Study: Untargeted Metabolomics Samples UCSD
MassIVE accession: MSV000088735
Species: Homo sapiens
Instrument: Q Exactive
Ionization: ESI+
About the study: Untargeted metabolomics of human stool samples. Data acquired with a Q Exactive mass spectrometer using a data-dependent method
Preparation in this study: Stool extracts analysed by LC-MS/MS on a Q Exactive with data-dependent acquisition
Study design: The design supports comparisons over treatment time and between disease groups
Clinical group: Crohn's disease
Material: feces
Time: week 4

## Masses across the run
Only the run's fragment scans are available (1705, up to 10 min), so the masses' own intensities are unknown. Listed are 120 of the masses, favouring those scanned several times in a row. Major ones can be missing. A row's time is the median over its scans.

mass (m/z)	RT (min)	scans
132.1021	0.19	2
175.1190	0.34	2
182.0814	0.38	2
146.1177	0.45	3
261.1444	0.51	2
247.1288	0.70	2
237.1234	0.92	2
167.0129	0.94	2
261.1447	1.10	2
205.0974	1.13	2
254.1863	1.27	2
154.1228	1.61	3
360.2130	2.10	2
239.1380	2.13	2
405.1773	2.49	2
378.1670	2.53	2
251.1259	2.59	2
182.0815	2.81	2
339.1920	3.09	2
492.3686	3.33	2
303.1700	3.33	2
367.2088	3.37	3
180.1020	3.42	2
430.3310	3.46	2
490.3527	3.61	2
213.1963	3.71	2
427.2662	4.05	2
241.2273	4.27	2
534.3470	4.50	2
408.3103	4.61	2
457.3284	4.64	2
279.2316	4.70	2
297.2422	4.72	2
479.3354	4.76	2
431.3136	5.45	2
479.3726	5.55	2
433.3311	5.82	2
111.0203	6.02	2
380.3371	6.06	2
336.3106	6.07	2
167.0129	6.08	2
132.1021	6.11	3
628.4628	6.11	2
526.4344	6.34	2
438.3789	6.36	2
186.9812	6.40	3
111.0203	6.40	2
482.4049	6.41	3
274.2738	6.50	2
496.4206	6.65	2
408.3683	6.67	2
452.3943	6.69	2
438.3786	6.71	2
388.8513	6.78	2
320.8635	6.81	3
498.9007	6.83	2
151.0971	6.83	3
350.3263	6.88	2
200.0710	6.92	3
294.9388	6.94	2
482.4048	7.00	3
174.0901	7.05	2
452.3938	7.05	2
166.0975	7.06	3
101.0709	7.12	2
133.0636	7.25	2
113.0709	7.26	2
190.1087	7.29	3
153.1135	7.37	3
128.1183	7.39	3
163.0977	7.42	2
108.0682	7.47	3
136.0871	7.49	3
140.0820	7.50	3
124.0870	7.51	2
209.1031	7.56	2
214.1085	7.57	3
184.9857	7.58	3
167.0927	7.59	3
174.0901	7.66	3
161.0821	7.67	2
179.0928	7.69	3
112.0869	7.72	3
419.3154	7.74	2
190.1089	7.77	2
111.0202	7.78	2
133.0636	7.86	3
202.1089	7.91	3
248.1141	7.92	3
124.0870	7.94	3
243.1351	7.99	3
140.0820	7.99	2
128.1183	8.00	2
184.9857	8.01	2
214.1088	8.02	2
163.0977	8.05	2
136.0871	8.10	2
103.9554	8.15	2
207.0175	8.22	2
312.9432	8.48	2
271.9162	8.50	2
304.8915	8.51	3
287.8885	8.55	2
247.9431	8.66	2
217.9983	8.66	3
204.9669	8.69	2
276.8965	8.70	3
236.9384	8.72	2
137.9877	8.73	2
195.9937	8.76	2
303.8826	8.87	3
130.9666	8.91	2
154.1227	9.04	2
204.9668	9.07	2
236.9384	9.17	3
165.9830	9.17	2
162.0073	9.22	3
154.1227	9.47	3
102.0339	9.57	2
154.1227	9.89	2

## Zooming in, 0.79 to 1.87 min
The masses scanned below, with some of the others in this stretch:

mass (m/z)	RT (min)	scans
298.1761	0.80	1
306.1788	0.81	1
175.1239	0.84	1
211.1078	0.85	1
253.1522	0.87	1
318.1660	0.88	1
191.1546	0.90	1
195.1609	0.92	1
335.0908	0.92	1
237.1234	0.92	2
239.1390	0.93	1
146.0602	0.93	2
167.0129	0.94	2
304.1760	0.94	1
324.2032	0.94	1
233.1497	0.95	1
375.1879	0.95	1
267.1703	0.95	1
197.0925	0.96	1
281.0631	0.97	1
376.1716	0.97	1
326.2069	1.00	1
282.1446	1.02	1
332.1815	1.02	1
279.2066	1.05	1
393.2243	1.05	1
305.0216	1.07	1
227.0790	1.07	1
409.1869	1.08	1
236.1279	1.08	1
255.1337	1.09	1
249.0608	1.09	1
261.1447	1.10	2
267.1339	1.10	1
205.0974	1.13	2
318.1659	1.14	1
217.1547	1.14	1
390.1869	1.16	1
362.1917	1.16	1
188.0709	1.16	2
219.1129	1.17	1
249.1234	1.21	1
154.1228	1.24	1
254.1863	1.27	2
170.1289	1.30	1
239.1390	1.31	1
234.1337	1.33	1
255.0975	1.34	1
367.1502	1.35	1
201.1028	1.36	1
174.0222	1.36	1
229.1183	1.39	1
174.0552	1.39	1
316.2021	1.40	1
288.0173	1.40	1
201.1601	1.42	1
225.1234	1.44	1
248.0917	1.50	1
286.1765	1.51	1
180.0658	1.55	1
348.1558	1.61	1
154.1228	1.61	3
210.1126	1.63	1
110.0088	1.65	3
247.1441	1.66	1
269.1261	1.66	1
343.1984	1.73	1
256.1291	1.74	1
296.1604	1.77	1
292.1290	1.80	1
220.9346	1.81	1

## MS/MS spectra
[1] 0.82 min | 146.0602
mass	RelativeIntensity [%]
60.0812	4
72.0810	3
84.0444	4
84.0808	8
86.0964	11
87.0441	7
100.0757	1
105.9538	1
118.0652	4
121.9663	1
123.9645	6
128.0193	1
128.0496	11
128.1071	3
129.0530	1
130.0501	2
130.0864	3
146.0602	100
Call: The ion is C9H8NO+. A better scan would help confirm this.

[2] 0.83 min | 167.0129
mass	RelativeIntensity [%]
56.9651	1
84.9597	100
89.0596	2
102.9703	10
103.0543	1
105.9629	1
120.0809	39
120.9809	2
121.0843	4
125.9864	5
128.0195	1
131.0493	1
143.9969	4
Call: Likely calcium adduct ion: CaC5H7N2O2+.

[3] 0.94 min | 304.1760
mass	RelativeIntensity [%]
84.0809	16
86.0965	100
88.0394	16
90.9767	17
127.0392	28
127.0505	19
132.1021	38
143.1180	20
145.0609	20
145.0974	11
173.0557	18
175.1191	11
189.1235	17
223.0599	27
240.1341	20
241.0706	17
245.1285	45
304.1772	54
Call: Tentative composition C15H22N5O2+.
Annotated peaks: 84.0809: C5H10N+; 86.0965: C5H12N+; 88.0394: C3H6NO2+; 127.0505: C5H7N2O2+ (loss of C10H15N3); 132.1021: C6H14NO2+ (loss of C9H8N4); 143.1180: C7H15N2O+ (loss of C8H7N3O); 145.0974: C6H13N2O2+ (loss of C9H9N3); 175.1191: C6H15N4O2+ (loss of C9H7N); 245.1285: C14H17N2O2+ (loss of CH5N3); 304.1772: precursor
Ranked candidates for C15H21N5O2 [M+H]+: N=C(N)NCCCC1NC(=O)C(Cc2ccccc2)NC1=O: 0.41; something else: 0.59

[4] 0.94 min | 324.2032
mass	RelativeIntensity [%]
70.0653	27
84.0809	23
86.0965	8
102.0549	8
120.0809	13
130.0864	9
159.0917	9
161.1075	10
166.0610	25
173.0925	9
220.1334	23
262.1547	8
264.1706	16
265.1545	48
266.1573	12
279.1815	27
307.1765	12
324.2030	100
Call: Tentative composition C15H26N5O3+.
Annotated peaks: 70.0653: C4H8N+; 84.0809: C5H10N+; 86.0965: C5H12N+; 102.0549: C4H8NO2+; 120.0809: C8H10N+; 130.0864: C6H12NO2+ (loss of C9H14N4O); 159.0917: C10H11N2+ (loss of C5H15N3O3); 161.1075: C10H13N2+ (loss of C5H13N3O3); 166.0610: C7H8N3O2+ (loss of C8H18N2O); 173.0925: C7H13N2O3+ (loss of C8H13N3); 220.1334: C13H18NO2+ (loss of C2H8N4O); 262.1547: C14H20N3O2+ (loss of CH6N2O); 264.1706: C14H22N3O2+ (loss of CH4N2O); 265.1545: C14H21N2O3+ (loss of CH5N3); 279.1815: C14H23N4O2+ (loss of CH3NO); 307.1765: C15H23N4O3+ (loss of NH3); 324.2030: precursor

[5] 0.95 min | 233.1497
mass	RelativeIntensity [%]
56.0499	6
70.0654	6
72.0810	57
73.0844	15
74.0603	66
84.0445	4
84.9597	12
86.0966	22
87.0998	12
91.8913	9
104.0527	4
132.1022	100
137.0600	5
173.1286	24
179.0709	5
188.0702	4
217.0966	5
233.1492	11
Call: Likely formula C10H20N2O4 ([M+H]+, ion C10H21N2O4+). Class: Carboxylic acids and derivatives.
Annotated peaks: 56.0499: C3H6N+ (loss of C7H15NO4); 70.0654: C4H8N+ (loss of C6H13NO4); 72.0810: C4H10N+ (loss of C6H11NO4); 74.0603: C3H8NO+ (loss of C7H13NO3); 84.0445: C4H6NO+ (loss of C6H15NO3); 86.0966: C5H12N+ (loss of C5H9NO4); 132.1022: C6H14NO2+ (loss of C4H7NO2); 137.0600: C8H9O2+; 173.1286: C8H17N2O2+ (loss of C2H4O2); 233.1492: precursor
Ranked candidates for C10H20N2O4 [M+H]+: COC(=O)C(NC(=O)C(N)C(C)O)C(C)C (in silico): 0.23; something else: 0.77

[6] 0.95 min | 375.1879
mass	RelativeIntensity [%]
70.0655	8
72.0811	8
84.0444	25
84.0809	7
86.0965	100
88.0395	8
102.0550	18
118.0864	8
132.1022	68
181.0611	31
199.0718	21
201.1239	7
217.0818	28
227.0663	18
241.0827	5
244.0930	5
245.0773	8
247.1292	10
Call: Tentatively Gln-Asp-Ile, CCC(C)C(NC(=O)C(CC(=O)O)NC(=O)C(N)CCC(N)=O)C(=O)O or a related isomer (C15H26N4O7, [M+H]+).
Annotated peaks: 70.0655: C4H8N+; 72.0811: C4H10N+; 84.0444: C4H6NO+; 84.0809: C5H10N+; 86.0965: C5H12N+; 88.0395: C3H6NO2+; 102.0550: C4H8NO2+; 118.0864: C5H12NO2+; 132.1022: C6H14NO2+; 181.0611: C8H9N2O3+ (loss of C7H18N2O4); 199.0718: C8H11N2O4+ (loss of C7H16N2O3); 201.1239: C9H17N2O3+ (loss of C6H10N2O4); 217.0818: C8H13N2O5+ (loss of C7H14N2O2); 227.0663: C9H11N2O5+ (loss of C6H16N2O2); 241.0827: C10H13N2O5+ (loss of C5H14N2O2); 244.0930: C9H14N3O5+ (loss of C6H13NO2); 245.0773: C9H13N2O6+ (loss of C6H14N2O); 247.1292: C10H19N2O5+ (loss of C5H8N2O2)

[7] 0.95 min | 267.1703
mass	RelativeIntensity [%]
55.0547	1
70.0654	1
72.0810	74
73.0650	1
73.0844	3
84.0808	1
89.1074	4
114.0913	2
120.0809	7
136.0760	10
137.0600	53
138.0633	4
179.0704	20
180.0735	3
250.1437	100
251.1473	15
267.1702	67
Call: [M+H]+ of C14H22N2O3, probably COc1cc(CCC(=O)NCCCCN)ccc1O. Class: Phenols.
Annotated peaks: 72.0810: C4H10N+ from *CCCCN; 120.0809: C8H10N+ (loss of C6H13NO3); 136.0760: C8H10NO+ (loss of C6H13NO2); 137.0600: C8H9O2+ from *Cc1ccc(O)c(OC)c1; 179.0704: C10H11O3+ from *C(=O)CCc1ccc(O)c(OC)c1; 250.1437: C14H20NO3+ (loss of NH3); 267.1702: precursor
Ranked candidates for C14H22N2O3 [M+H]+: COc1cc(CCC(=O)NCCCCN)ccc1O: 0.76; something else: 0.24

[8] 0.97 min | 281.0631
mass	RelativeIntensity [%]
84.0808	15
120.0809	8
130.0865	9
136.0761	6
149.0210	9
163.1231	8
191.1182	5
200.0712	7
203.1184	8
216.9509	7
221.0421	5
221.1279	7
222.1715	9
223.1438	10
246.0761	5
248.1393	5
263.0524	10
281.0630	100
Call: Mass differences fit H2O to 263.0524, C2H4O2 to 221.0421, C5H8O4 to 149.0210. Low-mass fragments fit 130.0865 C6H12NO2+. No formula scored well. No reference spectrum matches.

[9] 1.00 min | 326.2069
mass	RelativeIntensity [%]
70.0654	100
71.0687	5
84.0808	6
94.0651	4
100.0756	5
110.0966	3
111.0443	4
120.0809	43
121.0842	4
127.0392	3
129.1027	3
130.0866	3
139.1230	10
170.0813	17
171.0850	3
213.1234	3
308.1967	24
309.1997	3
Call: Likely formula C16H27N3O4 ([M+H]+, ion C16H28N3O4+).
Annotated peaks: 70.0654: C4H8N+; 84.0808: C5H10N+; 100.0756: C5H10NO+; 120.0809: C8H10N+; 139.1230: C8H15N2+ (loss of C8H13NO4); 170.0813: C8H12NO3+ (loss of C8H16N2O); 308.1967: C16H26N3O3+ (loss of H2O)
Ranked candidates for C16H27N3O4 [M+H]+: Ile-Pro-Pro, CCC(C)C(N)C(=O)N1CCCC1C(=O)N1CCCC1C(=O)O: 0.18; Leu-Pro-Pro, CC(C)CC(N)C(=O)N1CCCC1C(=O)N1CCCC1C(=O)O: 0.11; Pro-Ile-Pro, CCC(C)C(NC(=O)C1CCCN1)C(=O)N1CCCC1C(=O)O: 0.03; something else: 0.68

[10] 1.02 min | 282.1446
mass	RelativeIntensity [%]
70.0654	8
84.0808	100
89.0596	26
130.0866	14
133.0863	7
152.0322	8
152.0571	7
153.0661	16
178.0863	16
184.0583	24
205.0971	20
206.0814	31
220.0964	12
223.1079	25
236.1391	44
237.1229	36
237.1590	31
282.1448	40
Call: Likely formula C13H19N3O4 ([M+H]+, ion C13H20N3O4+).
Annotated peaks: 70.0654: C4H8N+; 84.0808: C5H10N+ (loss of C8H10N2O4); 89.0596: C4H9O2+ (loss of C9H11N3O2); 130.0866: C6H12NO2+ (loss of C7H8N2O2); 133.0863: C6H13O3+ (loss of C7H7N3O); 153.0661: C7H9N2O2+ (loss of C6H11NO2); 178.0863: C10H12NO2+ (loss of C3H8N2O2); 205.0971: C11H13N2O2+ (loss of C2H7NO2); 206.0814: C11H12NO3+ (loss of C2H8N2O); 220.0964: C12H14NO3+ (loss of CH6N2O); 223.1079: C11H15N2O3+ (loss of C2H5NO); 236.1391: C12H18N3O2+ (loss of CH2O2); 237.1229: C12H17N2O3+ (loss of CH3NO); 282.1448: precursor

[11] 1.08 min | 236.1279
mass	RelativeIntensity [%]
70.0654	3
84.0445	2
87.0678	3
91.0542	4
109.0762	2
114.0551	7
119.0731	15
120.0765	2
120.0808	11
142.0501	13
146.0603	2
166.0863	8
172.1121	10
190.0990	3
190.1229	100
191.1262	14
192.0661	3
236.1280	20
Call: Likely formula C13H17NO3 ([M+H]+, ion C13H18NO3+). Class: Carboxylic acids and derivatives.
Annotated peaks: 114.0551: C5H8NO2+ (loss of C8H10O); 119.0731: C8H9N+•; 120.0808: C8H10N+ (loss of C5H8O3); 142.0501: C6H8NO3+ (loss of C7H10); 166.0863: C9H12NO2+ (loss of C4H6O); 172.1121: C12H14N+ (loss of CH2O2 + H2O); 190.1229: C12H16NO+ (loss of CH2O2); 236.1280: precursor
Ranked candidates for C13H17NO3 [M+H]+: CC(=O)C(C)NC(Cc1ccccc1)C(=O)O (in silico): 0.19; something else: 0.81

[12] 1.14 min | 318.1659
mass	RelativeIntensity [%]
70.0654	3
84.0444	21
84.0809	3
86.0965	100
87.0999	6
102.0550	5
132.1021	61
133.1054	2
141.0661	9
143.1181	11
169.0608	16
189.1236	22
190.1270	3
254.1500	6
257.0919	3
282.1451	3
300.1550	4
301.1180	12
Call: Likely formula C13H23N3O6 ([M+H]+, ion C13H24N3O6+). Class: Carboxylic acids and derivatives.
Annotated peaks: 84.0444: C4H6NO+; 86.0965: C5H12N+; 102.0550: C4H8NO2+; 132.1021: C6H14NO2+ (loss of C7H10N2O4); 141.0661: C6H9N2O2+ (loss of C7H15NO4); 143.1181: C7H15N2O+ (loss of C6H9NO5); 169.0608: C7H9N2O3+ (loss of C6H15NO3); 189.1236: C8H17N2O3+ (loss of C5H7NO3); 254.1500: C12H20N3O3+ (loss of CH2O2 + H2O)
Ranked candidates for C13H23N3O6 [M+H]+: Glu-Gly-Leu, CC(C)CC(NC(=O)CNC(=O)C(N)CCC(=O)O)C(=O)O: 0.16; Glu-Gly-Ile, CCC(C)C(NC(=O)CNC(=O)C(N)CCC(=O)O)C(=O)O: 0.08; something else: 0.76

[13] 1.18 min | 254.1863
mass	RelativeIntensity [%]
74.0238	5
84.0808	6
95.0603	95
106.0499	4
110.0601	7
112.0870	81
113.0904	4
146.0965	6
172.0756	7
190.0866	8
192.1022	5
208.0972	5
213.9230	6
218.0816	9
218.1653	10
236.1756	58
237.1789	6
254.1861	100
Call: Likely formula C13H23N3O2 ([M+H]+, ion C13H24N3O2+). Class: Fatty Acyls.
Annotated peaks: 74.0238: C2H4NO2+ (loss of C11H20N2); 84.0808: C5H10N+ (loss of C8H14N2O2); 95.0603: C5H7N2+ (loss of C8H17NO2); 110.0601: C6H8NO+ (loss of C7H16N2O); 112.0870: C5H10N3+ (loss of C8H14O2); 146.0965: C10H12N+; 218.1653: C13H20N3+ (loss of 2 H2O); 236.1756: C13H22N3O+ (loss of H2O); 254.1861: precursor

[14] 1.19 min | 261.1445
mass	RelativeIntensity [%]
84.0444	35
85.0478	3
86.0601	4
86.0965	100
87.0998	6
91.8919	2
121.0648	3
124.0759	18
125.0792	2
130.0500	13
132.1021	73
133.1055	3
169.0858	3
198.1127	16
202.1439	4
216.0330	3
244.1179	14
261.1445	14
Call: [M+H]+ of gamma-Glutamylleucine (C11H20N2O5); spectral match. CC(C)CC(NC(=O)CCC(N)C(=O)O)C(=O)O Isomers are not excluded. Compound class: Organic acids and derivatives > Carboxylic acids and derivatives.
Annotated peaks: 84.0444: C4H6NO+ (loss of C7H15NO4); 86.0601: C4H8NO+ (loss of C7H13NO4); 86.0965: C5H12N+ (loss of C6H9NO5); 130.0500: C5H8NO3+ (loss of C6H13NO2); 132.1021: C6H14NO2+ (loss of C5H7NO3); 169.0858: C9H13O3+ (loss of C2H8N2O2); 198.1127: C10H16NO3+ (loss of CH5NO2); 244.1179: C11H18NO5+ (loss of NH3); 261.1445: precursor

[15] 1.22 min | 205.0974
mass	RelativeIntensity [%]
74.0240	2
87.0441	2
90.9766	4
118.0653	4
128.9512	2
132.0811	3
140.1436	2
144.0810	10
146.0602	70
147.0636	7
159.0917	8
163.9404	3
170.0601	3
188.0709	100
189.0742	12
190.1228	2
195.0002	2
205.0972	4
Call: C11H12N2O2, seen as [M+H]+. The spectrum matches Tryptophan, NC(Cc1c[nH]c2ccccc12)C(=O)O (MSI level 2). Alternative with the same formula: O=C(O)CNCc1c[nH]c2ccccc12.
Annotated peaks: 74.0240: C2H4NO2+ (loss of C9H9N); 118.0653: C8H8N+ (loss of C3H5NO2); 132.0811: C9H10N+ (loss of C2H3NO2); 144.0810: C10H10N+ (loss of CH3NO2); 146.0602: C9H8NO+ (loss of C2H5NO); 159.0917: C10H11N2+ (loss of CH2O2); 170.0601: C11H8NO+ (loss of H2O + NH3); 188.0709: C11H10NO2+ (loss of NH3); 205.0972: precursor

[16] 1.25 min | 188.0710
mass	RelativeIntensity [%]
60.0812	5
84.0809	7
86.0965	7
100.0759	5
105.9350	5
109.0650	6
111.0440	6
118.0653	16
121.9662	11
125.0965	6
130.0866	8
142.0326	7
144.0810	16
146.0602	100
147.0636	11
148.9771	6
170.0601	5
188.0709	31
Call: Appears at about the same time as scan 15, and together they fit one molecule, C11H12N2O2, as [M+H]+ there and [M+H-NH3]+ here. So this ion is probably C11H10NO2+.
Annotated peaks: 111.0440: C6H7O2+ (loss of C5H3N); 118.0653: C8H8N+ (loss of C3H2O2); 144.0810: C10H10N+ (loss of CO2); 146.0602: C9H8NO+ (loss of C2H2O); 170.0601: C11H8NO+ (loss of H2O); 188.0709: precursor

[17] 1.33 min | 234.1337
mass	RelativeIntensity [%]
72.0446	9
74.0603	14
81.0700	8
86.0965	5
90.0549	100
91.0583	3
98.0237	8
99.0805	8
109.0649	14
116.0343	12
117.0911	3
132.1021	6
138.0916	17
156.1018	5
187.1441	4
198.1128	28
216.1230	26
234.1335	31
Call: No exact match. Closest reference: pantothenic acid, CC(C)(CO)C(O)C(=O)NCCC(=O)O ([M+H]+ 220.1179), shifted by +14.0157 (+CH2). That gives C10H19NO5 ([M+H]+). The link is tentative.
Annotated peaks: 72.0446: C3H6NO+ (loss of C7H14O4); 74.0603: C3H8NO+ (loss of C7H12O4); 81.0700: C6H9+ (loss of C4H11NO5); 86.0965: C5H12N+ (loss of C5H8O5); 90.0549: C3H8NO2+ (loss of C7H12O3); 98.0237: C4H4NO2+; 99.0805: C6H11O+ (loss of C4H9NO4); 109.0649: C7H9O+; 116.0343: C4H6NO3+ (loss of C6H14O2); 117.0911: C6H13O2+ (loss of C4H7NO3); 138.0916: C8H12NO+; 156.1018: C8H14NO2+ (loss of C2H6O3); 198.1128: C10H16NO3+ (loss of 2 H2O); 216.1230: C10H18NO4+ (loss of H2O); 234.1335: precursor

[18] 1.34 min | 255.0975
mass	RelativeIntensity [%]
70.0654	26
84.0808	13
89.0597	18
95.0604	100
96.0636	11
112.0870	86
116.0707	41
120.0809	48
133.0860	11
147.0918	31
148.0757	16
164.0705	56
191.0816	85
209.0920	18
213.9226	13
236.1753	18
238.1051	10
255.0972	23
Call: The ion is C11H15N2O5+.
Annotated peaks: 70.0654: C4H8N+ (loss of C7H7NO5); 84.0808: C5H10N+ (loss of C6H5NO5); 89.0597: C4H9O2+ (loss of C7H6N2O3); 95.0604: C5H7N2+ (loss of C6H8O5); 116.0707: C5H10NO2+ (loss of C6H5NO3); 120.0809: C8H10N+ (loss of C3H5NO5); 147.0918: C9H11N2+ (loss of C2H4O5); 148.0757: C9H10NO+ (loss of C2H5NO4); 164.0705: C9H10NO2+ (loss of C2H5NO3); 191.0816: C10H11N2O2+ (loss of CH2O2 + H2O); 209.0920: C10H13N2O3+ (loss of CH2O2); 255.0972: precursor

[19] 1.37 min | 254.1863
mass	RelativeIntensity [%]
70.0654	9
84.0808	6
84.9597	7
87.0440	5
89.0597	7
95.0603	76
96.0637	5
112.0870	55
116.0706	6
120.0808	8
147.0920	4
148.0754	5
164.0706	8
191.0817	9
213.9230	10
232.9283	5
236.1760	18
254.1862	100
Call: Likely formula C13H23N3O2 ([M+H]+, ion C13H24N3O2+).
Annotated peaks: 70.0654: C4H8N+ (loss of C9H16N2O2); 84.0808: C5H10N+ (loss of C8H14N2O2); 87.0440: C4H7O2+ (loss of C9H17N3); 95.0603: C5H7N2+ (loss of C8H17NO2); 112.0870: C5H10N3+ (loss of C8H14O2); 116.0706: C5H10NO2+ (loss of C8H14N2); 120.0808: C8H10N+ (loss of C5H14N2O2); 236.1760: C13H22N3O+ (loss of H2O); 254.1862: precursor

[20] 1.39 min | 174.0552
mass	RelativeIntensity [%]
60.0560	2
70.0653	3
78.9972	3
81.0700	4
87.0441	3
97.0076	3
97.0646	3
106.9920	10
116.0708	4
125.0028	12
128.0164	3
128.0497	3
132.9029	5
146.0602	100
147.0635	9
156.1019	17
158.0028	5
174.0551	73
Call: Likely formula C10H7NO2 ([M+H]+, ion C10H8NO2+).
Annotated peaks: 146.0602: C9H8NO+ (loss of CO); 174.0551: precursor
Ranked candidates for C10H7NO2 [M+H]+: 2-quinolinecarboxylic acid, O=C(O)c1ccc2ccccc2n1: 0.41; something else: 0.59

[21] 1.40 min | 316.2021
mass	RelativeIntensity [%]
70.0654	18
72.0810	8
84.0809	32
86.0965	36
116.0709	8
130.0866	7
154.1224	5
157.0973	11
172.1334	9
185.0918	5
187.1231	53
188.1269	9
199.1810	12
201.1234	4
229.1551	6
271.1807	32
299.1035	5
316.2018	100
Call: Tentative composition C18H26N3O2+. This ion alone may not settle the call.
Annotated peaks: 70.0654: C4H8N+; 72.0810: C4H10N+; 84.0809: C5H10N+; 86.0965: C5H12N+; 116.0709: C5H10NO2+; 130.0866: C6H12NO2+ (loss of C12H14N2); 154.1224: C9H16NO+ (loss of C9H10N2O); 157.0973: C7H13N2O2+ (loss of C11H13N); 172.1334: C9H18NO2+ (loss of C9H8N2); 187.1231: C12H15N2+ (loss of C6H11NO2); 271.1807: C17H23N2O+ (loss of CH3NO); 316.2018: precursor

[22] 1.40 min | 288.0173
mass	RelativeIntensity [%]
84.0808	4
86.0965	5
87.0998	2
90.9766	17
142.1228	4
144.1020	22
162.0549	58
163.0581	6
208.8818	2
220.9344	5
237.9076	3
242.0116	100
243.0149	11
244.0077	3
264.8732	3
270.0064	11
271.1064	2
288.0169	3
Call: Likely formula C10H9NO7S ([M+H]+, ion C10H10NO7S+).
Annotated peaks: 162.0549: C9H8NO2+ (loss of CH2O5S); 242.0116: C9H8NO5S+ (loss of CH2O2); 270.0064: C10H8NO6S+ (loss of H2O); 288.0169: precursor
Ranked candidates for C10H9NO7S [M+H]+: O=C(O)CC1C(=O)Nc2ccc(OS(=O)(=O)O)cc21 (in silico): 0.11; something else: 0.89

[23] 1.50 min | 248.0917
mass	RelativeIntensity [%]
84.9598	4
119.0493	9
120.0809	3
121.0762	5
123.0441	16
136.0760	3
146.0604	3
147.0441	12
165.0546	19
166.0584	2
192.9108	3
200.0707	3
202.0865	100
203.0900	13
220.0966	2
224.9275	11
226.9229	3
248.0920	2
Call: Likely formula C13H13NO4 ([M+H]+, ion C13H14NO4+).
Annotated peaks: 119.0493: C8H7O+ (loss of C5H7NO3); 123.0441: C7H7O2+ (loss of C6H7NO2); 147.0441: C9H7O2+ (loss of C4H7NO2); 165.0546: C9H9O3+ (loss of C4H5NO); 202.0865: C12H12NO2+ (loss of CH2O2); 248.0920: precursor
Ranked candidates for C13H13NO4 [M+H]+: 2-(but-2-ynoylamino)-3-(4-hydroxyphenyl)propanoic acid, CC#CC(=O)NC(Cc1ccc(O)cc1)C(=O)O: 0.40; something else: 0.60

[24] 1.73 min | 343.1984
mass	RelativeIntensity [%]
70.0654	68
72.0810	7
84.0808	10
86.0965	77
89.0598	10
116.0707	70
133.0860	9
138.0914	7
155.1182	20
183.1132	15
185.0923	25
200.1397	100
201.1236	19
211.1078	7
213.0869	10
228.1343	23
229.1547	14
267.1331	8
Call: Likely formula C15H26N4O5 ([M+H]+, ion C15H27N4O5+).
Annotated peaks: 70.0654: C4H8N+; 72.0810: C4H10N+; 84.0808: C5H10N+; 86.0965: C5H12N+; 89.0598: C4H9O2+; 116.0707: C5H10NO2+; 133.0860: C6H13O3+; 138.0914: C8H12NO+; 155.1182: C8H15N2O+ (loss of C7H12N2O4); 183.1132: C9H15N2O2+ (loss of C6H12N2O3); 185.0923: C8H13N2O3+ (loss of C7H14N2O2); 200.1397: C9H18N3O2+ (loss of C6H9NO3); 201.1236: C9H17N2O3+ (loss of C6H10N2O2); 211.1078: C10H15N2O3+ (loss of C5H12N2O2); 213.0869: C9H13N2O4+ (loss of C6H14N2O); 228.1343: C10H18N3O3+ (loss of C5H9NO2); 229.1547: C11H21N2O3+ (loss of C4H6N2O2); 267.1331: C13H19N2O4+ (loss of C2H8N2O)
Ranked candidates for C15H26N4O5 [M+H]+: Asn-Ile-Pro, CCC(C)C(NC(=O)C(N)CC(N)=O)C(=O)N1CCCC1C(=O)O: 0.11; Asn-Leu-Pro, CC(C)CC(NC(=O)C(N)CC(N)=O)C(=O)N1CCCC1C(=O)O: 0.06; something else: 0.83

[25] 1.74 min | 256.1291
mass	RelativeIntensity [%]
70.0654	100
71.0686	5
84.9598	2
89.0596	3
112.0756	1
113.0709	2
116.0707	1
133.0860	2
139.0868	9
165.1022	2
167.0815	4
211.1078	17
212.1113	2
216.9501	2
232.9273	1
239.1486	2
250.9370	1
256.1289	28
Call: The ion is C11H18N3O4+.
Annotated peaks: 70.0654: C4H8N+ (loss of C7H10N2O4); 139.0868: C7H11N2O+ (loss of C4H7NO3); 211.1078: C10H15N2O3+ (loss of CH3NO); 256.1289: precursor

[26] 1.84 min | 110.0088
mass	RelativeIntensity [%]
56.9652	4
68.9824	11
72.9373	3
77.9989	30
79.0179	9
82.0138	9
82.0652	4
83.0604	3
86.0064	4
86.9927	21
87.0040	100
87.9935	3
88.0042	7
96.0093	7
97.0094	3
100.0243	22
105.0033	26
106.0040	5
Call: Likely magnesium adduct ion: MgC3H4NO2+.

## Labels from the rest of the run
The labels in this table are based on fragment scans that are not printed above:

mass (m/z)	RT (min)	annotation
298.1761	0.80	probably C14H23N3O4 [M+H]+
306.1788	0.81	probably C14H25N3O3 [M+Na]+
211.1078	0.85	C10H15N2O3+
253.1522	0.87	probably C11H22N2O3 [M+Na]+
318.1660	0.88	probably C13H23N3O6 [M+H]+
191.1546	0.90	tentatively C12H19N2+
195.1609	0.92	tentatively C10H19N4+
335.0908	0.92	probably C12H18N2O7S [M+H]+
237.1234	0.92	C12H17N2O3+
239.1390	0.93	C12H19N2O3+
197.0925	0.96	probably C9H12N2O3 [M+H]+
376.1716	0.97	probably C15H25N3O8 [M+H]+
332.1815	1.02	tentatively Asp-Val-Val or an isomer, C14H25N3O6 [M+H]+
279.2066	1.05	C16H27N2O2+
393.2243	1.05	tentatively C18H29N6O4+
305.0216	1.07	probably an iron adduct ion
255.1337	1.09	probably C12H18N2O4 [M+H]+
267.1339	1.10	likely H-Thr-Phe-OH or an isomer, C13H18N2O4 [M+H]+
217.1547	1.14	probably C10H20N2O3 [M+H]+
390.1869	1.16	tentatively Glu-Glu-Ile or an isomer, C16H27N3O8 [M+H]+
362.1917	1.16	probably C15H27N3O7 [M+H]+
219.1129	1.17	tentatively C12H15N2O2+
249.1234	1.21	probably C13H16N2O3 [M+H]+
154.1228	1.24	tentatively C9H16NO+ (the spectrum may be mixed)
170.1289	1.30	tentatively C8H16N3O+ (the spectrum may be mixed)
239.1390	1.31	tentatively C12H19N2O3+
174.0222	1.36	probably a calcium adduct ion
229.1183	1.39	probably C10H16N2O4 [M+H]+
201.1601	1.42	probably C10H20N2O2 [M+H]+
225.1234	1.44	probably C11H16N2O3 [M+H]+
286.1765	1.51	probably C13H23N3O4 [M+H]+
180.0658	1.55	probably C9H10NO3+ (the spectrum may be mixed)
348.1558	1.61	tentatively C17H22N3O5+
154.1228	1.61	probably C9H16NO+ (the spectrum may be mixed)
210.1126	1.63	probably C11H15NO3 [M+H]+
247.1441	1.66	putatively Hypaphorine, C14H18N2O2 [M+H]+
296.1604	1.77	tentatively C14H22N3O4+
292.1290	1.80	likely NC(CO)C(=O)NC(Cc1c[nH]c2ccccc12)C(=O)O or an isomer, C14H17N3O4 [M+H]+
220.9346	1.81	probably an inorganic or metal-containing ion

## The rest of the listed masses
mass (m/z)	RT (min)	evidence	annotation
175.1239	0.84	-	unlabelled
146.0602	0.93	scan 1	probably C9H8NO+
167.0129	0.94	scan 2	probably a calcium adduct ion
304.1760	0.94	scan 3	tentatively C15H22N5O2+
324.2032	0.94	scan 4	tentatively C15H26N5O3+
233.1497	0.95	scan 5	probably C10H20N2O4 [M+H]+
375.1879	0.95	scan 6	tentatively Gln-Asp-Ile or an isomer, C15H26N4O7 [M+H]+
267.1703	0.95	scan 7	likely COc1cc(CCC(=O)NCCCCN)ccc1O, C14H22N2O3 [M+H]+
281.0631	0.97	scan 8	unlabelled
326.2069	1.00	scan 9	probably C16H27N3O4 [M+H]+
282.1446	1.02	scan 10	probably C13H19N3O4 [M+H]+
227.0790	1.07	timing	probably [M+Na]+ of the molecule that gives 205.0974 (putatively Tryptophan or an isomer)
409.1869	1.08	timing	probably [2M+H]+ of the molecule that gives 205.0974 (putatively Tryptophan or an isomer)
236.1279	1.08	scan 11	probably C13H17NO3 [M+H]+
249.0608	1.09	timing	probably [M+2Na-H]+ of the molecule that gives 205.0974 (putatively Tryptophan or an isomer)
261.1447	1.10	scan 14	putatively gamma-Glutamylleucine or an isomer, C11H20N2O5 [M+H]+
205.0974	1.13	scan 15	putatively Tryptophan or an isomer, C11H12N2O2 [M+H]+
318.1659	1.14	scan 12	probably C13H23N3O6 [M+H]+
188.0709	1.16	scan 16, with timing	probably [M+H-NH3]+ of the molecule that gives 205.0974 (putatively Tryptophan or an isomer)
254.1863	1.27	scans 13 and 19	probably C13H23N3O2 [M+H]+
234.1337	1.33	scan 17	probably C10H19NO5 [M+H]+
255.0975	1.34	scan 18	C11H15N2O5+
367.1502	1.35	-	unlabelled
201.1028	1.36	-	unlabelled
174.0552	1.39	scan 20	probably C10H7NO2 [M+H]+
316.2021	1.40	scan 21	tentatively C18H26N3O2+
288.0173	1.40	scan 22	probably C10H9NO7S [M+H]+
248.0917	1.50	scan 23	probably C13H13NO4 [M+H]+
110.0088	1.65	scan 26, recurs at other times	probably a magnesium adduct ion (perhaps background, or a peak's tail)
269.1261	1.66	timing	probably [M+Na]+ of the molecule that gives 247.1441 (putatively Hypaphorine)
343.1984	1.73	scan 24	probably C15H26N4O5 [M+H]+
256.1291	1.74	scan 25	C11H18N3O4+

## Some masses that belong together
- At 1.13 min, 5 masses probably come from one molecule, putatively Tryptophan or an isomer (C11H12N2O2): 205.0974 [M+H]+, 227.0790 [M+Na]+, 249.0608 [M+2Na-H]+, 409.1869 [2M+H]+ and 188.0709 [M+H-NH3]+.
- At 1.66 min, 2 masses probably come from one molecule, putatively Hypaphorine (C14H18N2O2): 247.1441 [M+H]+ and 269.1261 [M+Na]+.